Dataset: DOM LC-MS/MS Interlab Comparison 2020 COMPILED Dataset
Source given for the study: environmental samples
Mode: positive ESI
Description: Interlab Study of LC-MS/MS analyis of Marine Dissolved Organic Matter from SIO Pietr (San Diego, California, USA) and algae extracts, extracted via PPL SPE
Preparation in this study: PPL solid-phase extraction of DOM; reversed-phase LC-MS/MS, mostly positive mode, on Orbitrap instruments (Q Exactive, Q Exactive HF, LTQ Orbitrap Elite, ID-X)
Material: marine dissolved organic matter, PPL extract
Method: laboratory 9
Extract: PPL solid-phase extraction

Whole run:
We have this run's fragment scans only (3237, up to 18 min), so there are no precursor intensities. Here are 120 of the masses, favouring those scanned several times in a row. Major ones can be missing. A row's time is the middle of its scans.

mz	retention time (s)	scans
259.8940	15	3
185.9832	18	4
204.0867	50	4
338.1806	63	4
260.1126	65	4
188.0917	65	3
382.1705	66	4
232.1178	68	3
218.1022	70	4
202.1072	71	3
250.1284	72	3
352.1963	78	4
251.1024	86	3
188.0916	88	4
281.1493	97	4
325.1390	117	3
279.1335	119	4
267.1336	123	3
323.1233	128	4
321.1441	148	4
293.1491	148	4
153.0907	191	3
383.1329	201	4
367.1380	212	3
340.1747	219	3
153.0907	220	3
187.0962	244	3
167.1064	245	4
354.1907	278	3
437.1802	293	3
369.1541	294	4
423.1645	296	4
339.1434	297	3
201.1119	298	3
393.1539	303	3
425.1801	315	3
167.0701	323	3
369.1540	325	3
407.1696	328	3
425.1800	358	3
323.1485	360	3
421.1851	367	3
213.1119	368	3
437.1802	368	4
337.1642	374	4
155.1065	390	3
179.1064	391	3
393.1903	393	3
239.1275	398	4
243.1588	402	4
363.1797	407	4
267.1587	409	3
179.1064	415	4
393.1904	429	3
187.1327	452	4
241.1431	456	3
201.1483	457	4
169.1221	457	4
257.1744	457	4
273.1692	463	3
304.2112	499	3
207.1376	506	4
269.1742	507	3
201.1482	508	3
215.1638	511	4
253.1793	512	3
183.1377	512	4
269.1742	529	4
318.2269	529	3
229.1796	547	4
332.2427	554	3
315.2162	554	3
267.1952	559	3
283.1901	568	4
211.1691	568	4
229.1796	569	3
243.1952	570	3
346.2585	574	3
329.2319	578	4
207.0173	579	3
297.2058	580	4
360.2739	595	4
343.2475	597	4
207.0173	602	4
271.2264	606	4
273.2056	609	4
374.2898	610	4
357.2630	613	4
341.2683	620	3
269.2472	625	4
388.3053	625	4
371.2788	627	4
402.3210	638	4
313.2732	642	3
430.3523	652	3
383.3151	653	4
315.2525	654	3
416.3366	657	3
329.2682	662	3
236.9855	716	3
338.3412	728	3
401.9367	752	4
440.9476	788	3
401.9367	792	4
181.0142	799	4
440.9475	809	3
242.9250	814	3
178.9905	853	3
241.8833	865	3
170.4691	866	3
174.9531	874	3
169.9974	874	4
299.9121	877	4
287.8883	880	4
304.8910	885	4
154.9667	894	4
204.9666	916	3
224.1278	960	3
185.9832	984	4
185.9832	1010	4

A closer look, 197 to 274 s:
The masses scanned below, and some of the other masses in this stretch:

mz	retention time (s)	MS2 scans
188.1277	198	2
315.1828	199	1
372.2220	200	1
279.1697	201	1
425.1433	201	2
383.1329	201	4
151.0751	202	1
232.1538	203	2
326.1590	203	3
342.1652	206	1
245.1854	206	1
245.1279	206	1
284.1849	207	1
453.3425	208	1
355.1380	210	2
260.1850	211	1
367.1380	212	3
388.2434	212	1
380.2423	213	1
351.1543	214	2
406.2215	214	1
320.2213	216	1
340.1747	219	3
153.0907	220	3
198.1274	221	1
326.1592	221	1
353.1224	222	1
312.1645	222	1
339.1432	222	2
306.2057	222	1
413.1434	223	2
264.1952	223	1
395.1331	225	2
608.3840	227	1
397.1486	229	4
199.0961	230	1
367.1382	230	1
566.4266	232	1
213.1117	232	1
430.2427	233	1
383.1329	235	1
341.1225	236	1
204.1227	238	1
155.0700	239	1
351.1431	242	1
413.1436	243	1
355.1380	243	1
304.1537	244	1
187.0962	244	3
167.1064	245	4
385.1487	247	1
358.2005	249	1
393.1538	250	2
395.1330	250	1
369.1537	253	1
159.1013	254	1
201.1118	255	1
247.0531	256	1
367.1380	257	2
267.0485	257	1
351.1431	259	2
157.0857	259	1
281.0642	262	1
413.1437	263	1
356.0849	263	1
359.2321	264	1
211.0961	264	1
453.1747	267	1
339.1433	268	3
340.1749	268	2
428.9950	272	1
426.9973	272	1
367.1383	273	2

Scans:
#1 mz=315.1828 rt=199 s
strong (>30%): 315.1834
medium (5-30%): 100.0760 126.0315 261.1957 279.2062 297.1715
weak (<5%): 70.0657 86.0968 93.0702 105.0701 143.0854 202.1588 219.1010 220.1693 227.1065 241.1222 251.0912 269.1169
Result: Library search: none. No formula scored well. Neutral losses: HCl to 279.2062. Low-mass fragments fit 143.0854 C11H11+, 105.0701 C8H9+, 100.0760 C5H10NO+, 93.0702 C7H9+, 86.0968 C5H12N+, 70.0657 C4H8N+. Possible markers: 86.0968 (leucine or isoleucine immonium), 70.0657 (proline immonium).

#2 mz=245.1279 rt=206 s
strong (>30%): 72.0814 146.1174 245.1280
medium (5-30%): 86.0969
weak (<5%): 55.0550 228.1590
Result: Ion formula probably C14H17N2O2+. Confidence 0.67.
Peaks: m/z 55.0550 C4H7+; m/z 72.0814 C4H10N+; m/z 86.0969 C5H12N+; m/z 245.1280 precursor

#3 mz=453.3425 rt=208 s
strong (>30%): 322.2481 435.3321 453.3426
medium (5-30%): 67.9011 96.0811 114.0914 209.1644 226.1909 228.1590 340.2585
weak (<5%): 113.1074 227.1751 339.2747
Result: The ion is C24H45N4O4+.

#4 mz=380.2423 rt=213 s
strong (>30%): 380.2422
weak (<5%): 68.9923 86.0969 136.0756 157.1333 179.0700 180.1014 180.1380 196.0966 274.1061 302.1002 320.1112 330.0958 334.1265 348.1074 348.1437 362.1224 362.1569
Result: Ion formula probably C21H34NO5+. Another ion of the same compound would help confirm this.

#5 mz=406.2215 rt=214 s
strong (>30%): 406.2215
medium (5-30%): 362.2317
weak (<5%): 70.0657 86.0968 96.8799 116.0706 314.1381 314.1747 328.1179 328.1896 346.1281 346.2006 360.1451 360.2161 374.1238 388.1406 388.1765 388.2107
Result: Ion formula probably C22H32NO6+.

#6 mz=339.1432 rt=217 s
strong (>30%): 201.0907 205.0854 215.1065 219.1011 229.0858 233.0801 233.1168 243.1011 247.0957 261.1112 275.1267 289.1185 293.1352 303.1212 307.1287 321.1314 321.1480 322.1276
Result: Likely formula C17H22O7 ([M+H]+, ion C17H23O7+).

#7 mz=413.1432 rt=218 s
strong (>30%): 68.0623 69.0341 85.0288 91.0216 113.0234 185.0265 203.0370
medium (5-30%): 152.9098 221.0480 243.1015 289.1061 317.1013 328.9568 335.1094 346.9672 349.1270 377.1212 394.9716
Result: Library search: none. No formula scored well. Low-mass fragments fit 113.0234 C5H5O3+, 85.0288 C4H5O2+, 69.0341 C4H5O+.

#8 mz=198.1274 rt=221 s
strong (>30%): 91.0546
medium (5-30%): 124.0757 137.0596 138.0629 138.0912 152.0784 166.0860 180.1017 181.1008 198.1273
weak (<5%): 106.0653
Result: Ion formula probably C14H16N+. The call may need more than this one scan. Confidence 0.75.
Peaks: m/z 91.0546 C7H7+; m/z 106.0653 C7H8N+; m/z 181.1008 C14H13+; m/z 198.1273 precursor

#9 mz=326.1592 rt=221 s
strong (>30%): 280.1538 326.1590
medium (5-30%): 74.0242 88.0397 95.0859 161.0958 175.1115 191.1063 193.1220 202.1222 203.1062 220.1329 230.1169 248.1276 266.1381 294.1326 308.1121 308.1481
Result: Likely formula C16H23NO6 ([M+H]+, ion C16H24NO6+). Confidence 0.95. Class: Carboxylic acids and derivatives.
Chance of each structure for C16H23NO6 [M+H]+: 0.08 COC(=O)C(C)C=CC=C(C)C1CNC(C(=O)O)C1CC(=O)O (in silico); 0.04 CC(=CC=CC(C)(C)C(=O)O)C1CNC(C(=O)O)C1CC(=O)O; 0.03 COC(=O)C1NCC(C(C)=CC=CC(C)C(=O)O)C1CC(=O)O (in silico); 0.03 COC(=O)CC1C(C(C)=CC=CC(C)C(=O)O)CNC1C(=O)O (in silico); 0.82 none of these
Peaks: m/z 74.0242 C2H4NO2+; m/z 88.0397 C3H6NO2+; m/z 95.0859 C7H11+; m/z 161.0958 C11H13O+; m/z 175.1115 C12H15O+; m/z 191.1063 C12H15O2+; m/z 193.1220 C12H17O2+; m/z 202.1222 C13H16NO+; m/z 203.1062 C13H15O2+; m/z 220.1329 C13H18NO2+; m/z 248.1276 C14H18NO3+; m/z 326.1590 precursor

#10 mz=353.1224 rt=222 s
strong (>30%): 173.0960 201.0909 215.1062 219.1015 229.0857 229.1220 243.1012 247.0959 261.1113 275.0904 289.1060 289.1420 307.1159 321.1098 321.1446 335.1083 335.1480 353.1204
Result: The ion is C17H21O8+. Confidence 0.99.
Peaks: m/z 173.0960 C12H13O+; m/z 201.0909 C13H13O2+; m/z 215.1062 C14H15O2+; m/z 219.1015 C13H15O3+; m/z 229.0857 C14H13O3+; m/z 229.1220 C15H17O2+; m/z 243.1012 C15H15O3+; m/z 353.1204 precursor

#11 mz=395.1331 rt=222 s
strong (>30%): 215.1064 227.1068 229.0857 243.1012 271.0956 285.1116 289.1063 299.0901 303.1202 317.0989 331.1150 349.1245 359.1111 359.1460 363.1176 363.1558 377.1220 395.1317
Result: Likely formula C19H22O9 ([M+H]+, ion C19H23O9+).

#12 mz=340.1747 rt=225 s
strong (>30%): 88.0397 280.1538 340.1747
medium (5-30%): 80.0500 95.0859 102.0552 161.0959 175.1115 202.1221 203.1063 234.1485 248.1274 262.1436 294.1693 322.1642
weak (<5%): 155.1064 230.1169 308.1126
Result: Likely formula C17H25NO6 ([M+H]+, ion C17H26NO6+). Confidence 0.82. Class: Carboxylic acids and derivatives.
Peaks: m/z 80.0500 C5H6N+; m/z 88.0397 C3H6NO2+; m/z 95.0859 C7H11+; m/z 102.0552 C4H8NO2+; m/z 155.1064 C9H15O2+; m/z 161.0959 C11H13O+; m/z 175.1115 C12H15O+; m/z 202.1221 C13H16NO+; m/z 203.1063 C13H15O2+; m/z 234.1485 C14H20NO2+; m/z 262.1436 C15H20NO3+; m/z 340.1747 precursor

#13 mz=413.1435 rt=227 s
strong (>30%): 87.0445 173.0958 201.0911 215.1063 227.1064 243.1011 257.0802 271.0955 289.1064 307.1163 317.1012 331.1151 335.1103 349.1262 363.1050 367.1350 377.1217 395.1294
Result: The ion is C19H25O10+. Another ion of the same compound would help confirm this.

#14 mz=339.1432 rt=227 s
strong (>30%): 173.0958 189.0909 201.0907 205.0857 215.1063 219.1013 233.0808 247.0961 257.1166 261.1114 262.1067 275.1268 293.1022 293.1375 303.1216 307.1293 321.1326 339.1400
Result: Likely formula C17H22O7 ([M+H]+, ion C17H23O7+). Confidence 0.91.
Peaks: m/z 173.0958 C12H13O+; m/z 189.0909 C12H13O2+; m/z 201.0907 C13H13O2+; m/z 205.0857 C12H13O3+; m/z 215.1063 C14H15O2+; m/z 219.1013 C13H15O3+; m/z 233.0808 C13H13O4+; m/z 247.0961 C14H15O4+; m/z 293.1022 C15H17O6+

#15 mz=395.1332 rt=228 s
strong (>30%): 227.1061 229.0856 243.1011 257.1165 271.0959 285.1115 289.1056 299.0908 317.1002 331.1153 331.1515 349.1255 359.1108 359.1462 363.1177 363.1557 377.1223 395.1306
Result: Likely formula C19H22O9 ([M+H]+, ion C19H23O9+).

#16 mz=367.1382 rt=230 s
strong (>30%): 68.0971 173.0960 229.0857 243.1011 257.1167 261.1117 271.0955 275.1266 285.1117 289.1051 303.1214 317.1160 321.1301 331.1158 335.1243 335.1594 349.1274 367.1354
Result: The ion is C18H23O8+. This scan alone may not settle the call.

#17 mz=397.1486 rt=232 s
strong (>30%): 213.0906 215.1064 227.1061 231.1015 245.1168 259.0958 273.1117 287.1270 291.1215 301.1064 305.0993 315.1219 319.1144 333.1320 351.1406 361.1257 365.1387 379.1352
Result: Likely formula C19H24O9 ([M+H]+, ion C19H25O9+).

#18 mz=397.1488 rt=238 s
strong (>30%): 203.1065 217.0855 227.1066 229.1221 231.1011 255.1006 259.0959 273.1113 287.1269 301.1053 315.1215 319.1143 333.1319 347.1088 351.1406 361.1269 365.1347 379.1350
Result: Likely formula C19H24O9 ([M+H]+, ion C19H25O9+).

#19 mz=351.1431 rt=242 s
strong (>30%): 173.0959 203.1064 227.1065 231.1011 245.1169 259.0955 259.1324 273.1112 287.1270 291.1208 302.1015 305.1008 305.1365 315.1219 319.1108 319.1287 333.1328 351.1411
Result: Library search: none. No formula scored well. Neutral losses: H2O to 333.1328, 2 H2O to 315.1219, CH2O2 + H2O to 287.1270. Low-mass fragments fit 173.0959 C12H13O+.

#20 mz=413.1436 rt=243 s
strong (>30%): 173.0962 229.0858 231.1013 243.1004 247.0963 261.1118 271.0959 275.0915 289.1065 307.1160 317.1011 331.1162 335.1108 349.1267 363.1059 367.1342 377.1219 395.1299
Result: Likely formula C19H24O10 ([M+H]+, ion C19H25O10+).

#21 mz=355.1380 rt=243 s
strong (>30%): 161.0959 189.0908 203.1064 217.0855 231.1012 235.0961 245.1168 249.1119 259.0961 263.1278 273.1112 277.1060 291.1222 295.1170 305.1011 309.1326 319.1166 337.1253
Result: Likely formula C17H22O8 ([M+H]+, ion C17H23O8+). Confidence 0.95.
Peaks: m/z 161.0959 C11H13O+; m/z 189.0908 C12H13O2+; m/z 203.1064 C13H15O2+; m/z 217.0855 C13H13O3+; m/z 231.1012 C14H15O3+; m/z 235.0961 C13H15O4+; m/z 245.1168 C15H17O3+; m/z 249.1119 C14H17O4+; m/z 259.0961 C15H15O4+; m/z 263.1278 C15H19O4+

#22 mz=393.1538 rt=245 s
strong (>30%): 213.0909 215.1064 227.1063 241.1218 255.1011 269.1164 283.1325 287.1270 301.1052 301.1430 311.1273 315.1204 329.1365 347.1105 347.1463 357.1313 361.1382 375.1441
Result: Likely formula C20H24O8 ([M+H]+, ion C20H25O8+).

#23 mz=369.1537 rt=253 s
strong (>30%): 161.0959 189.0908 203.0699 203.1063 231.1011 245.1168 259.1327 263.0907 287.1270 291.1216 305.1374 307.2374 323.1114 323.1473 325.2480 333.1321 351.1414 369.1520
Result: Ion formula probably C18H25O8+.

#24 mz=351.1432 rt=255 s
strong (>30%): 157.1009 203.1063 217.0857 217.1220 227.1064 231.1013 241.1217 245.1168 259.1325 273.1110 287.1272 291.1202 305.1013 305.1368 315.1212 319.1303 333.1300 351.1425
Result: Ion formula probably C18H23O7+. Confidence 0.84.
Peaks: m/z 157.1009 C12H13+; m/z 203.1063 C13H15O2+; m/z 217.0857 C13H13O3+; m/z 217.1220 C14H17O2+; m/z 227.1064 C15H15O2+; m/z 231.1013 C14H15O3+; m/z 245.1168 C15H17O3+; m/z 259.1325 C16H19O3+; m/z 351.1425 precursor

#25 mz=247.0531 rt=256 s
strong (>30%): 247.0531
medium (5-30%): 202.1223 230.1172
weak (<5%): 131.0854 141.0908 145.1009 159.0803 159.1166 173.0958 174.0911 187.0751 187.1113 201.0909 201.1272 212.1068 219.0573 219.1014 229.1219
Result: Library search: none. No formula scored well. Low-mass fragments fit 159.0803 C11H11O+, 131.0854 C10H11+.

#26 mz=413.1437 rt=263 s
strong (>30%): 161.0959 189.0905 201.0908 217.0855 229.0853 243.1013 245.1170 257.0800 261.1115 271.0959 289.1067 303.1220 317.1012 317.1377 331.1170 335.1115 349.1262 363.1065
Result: Likely formula C19H24O10 ([M+H]+, ion C19H25O10+).

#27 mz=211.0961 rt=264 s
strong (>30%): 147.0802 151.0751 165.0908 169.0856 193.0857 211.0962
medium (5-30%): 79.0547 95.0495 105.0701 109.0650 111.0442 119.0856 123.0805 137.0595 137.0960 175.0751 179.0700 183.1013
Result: Likely formula C11H14O4 ([M+H]+, ion C11H15O4+). Confidence 0.81.
Peaks: m/z 79.0547 C6H7+; m/z 95.0495 C6H7O+; m/z 105.0701 C8H9+; m/z 109.0650 C7H9O+; m/z 111.0442 C6H7O2+; m/z 119.0856 C9H11+; m/z 123.0805 C8H11O+; m/z 137.0595 C8H9O2+; m/z 137.0960 C9H13O+; m/z 147.0802 C10H11O+; m/z 151.0751 C9H11O2+; m/z 165.0908 C10H13O2+; m/z 169.0856 C9H13O3+; m/z 175.0751 C11H11O2+; m/z 179.0700 C10H11O3+; m/z 183.1013 C10H15O3+; m/z 193.0857 C11H13O3+; m/z 211.0962 precursor

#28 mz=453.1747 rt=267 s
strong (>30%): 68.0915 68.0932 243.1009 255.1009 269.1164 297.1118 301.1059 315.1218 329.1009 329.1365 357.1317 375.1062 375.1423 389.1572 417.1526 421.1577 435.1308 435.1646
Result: The ion is C22H29O10+. This scan alone may not settle the call.

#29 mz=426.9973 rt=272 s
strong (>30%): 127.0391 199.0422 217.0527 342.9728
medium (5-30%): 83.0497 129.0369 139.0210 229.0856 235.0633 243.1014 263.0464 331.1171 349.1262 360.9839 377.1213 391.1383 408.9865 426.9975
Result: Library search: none. No formula scored well. Low-mass fragments fit 127.0391 C6H7O3+, 83.0497 C5H7O+.

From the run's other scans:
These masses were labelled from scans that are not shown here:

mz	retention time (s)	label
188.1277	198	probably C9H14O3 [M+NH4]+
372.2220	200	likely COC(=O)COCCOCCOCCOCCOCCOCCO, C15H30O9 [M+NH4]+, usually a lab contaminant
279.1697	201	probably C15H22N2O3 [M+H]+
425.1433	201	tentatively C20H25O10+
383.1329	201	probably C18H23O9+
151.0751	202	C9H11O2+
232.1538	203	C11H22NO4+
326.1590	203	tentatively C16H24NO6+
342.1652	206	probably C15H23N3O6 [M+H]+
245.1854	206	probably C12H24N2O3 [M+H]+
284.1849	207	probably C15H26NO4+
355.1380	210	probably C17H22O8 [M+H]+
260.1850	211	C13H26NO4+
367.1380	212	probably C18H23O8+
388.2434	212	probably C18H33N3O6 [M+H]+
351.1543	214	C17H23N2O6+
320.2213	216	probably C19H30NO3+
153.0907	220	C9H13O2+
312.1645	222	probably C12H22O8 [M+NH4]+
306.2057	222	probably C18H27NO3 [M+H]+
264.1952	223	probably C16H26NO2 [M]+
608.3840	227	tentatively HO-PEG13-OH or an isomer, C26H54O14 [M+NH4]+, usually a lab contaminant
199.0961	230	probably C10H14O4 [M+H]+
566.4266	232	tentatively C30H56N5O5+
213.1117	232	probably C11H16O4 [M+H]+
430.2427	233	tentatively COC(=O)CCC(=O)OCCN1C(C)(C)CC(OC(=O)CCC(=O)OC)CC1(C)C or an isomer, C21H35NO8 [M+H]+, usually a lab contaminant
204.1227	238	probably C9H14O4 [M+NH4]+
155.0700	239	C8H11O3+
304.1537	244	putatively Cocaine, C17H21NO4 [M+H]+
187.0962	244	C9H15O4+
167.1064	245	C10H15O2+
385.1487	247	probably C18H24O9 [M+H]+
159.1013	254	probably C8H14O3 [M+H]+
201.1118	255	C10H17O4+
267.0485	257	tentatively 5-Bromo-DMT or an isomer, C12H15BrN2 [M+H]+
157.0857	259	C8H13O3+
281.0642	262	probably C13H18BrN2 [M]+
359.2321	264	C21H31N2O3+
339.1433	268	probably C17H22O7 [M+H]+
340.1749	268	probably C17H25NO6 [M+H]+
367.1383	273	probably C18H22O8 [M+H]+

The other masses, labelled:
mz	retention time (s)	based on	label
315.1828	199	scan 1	not assigned
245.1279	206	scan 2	tentatively C14H17N2O2+
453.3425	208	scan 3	probably C24H45N4O4+
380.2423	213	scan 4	tentatively C21H34NO5+
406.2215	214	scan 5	tentatively C22H32NO6+
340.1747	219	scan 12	probably C17H25NO6 [M+H]+
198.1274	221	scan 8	tentatively C14H16N+
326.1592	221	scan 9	probably C16H23NO6 [M+H]+
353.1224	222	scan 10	C17H21O8+
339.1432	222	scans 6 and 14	probably C17H22O7 [M+H]+
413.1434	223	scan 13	probably C19H25O10+
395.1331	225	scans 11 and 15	probably C19H22O9 [M+H]+
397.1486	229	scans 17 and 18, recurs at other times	probably C19H24O9 [M+H]+ (perhaps background, or a peak's tail)
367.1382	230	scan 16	probably C18H23O8+
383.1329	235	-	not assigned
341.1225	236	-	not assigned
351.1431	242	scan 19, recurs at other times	not assigned (perhaps background, or a peak's tail)
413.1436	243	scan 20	probably C19H24O10 [M+H]+
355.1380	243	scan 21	probably C17H22O8 [M+H]+
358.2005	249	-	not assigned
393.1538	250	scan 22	probably C20H24O8 [M+H]+
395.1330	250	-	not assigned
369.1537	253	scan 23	tentatively C18H25O8+
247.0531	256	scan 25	not assigned
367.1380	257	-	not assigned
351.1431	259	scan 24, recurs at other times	tentatively C18H23O7+ (perhaps background, or a peak's tail)
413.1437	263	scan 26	probably C19H24O10 [M+H]+
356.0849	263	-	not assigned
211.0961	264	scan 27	probably C11H14O4 [M+H]+
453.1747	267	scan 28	probably C22H29O10+
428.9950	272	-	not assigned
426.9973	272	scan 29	not assigned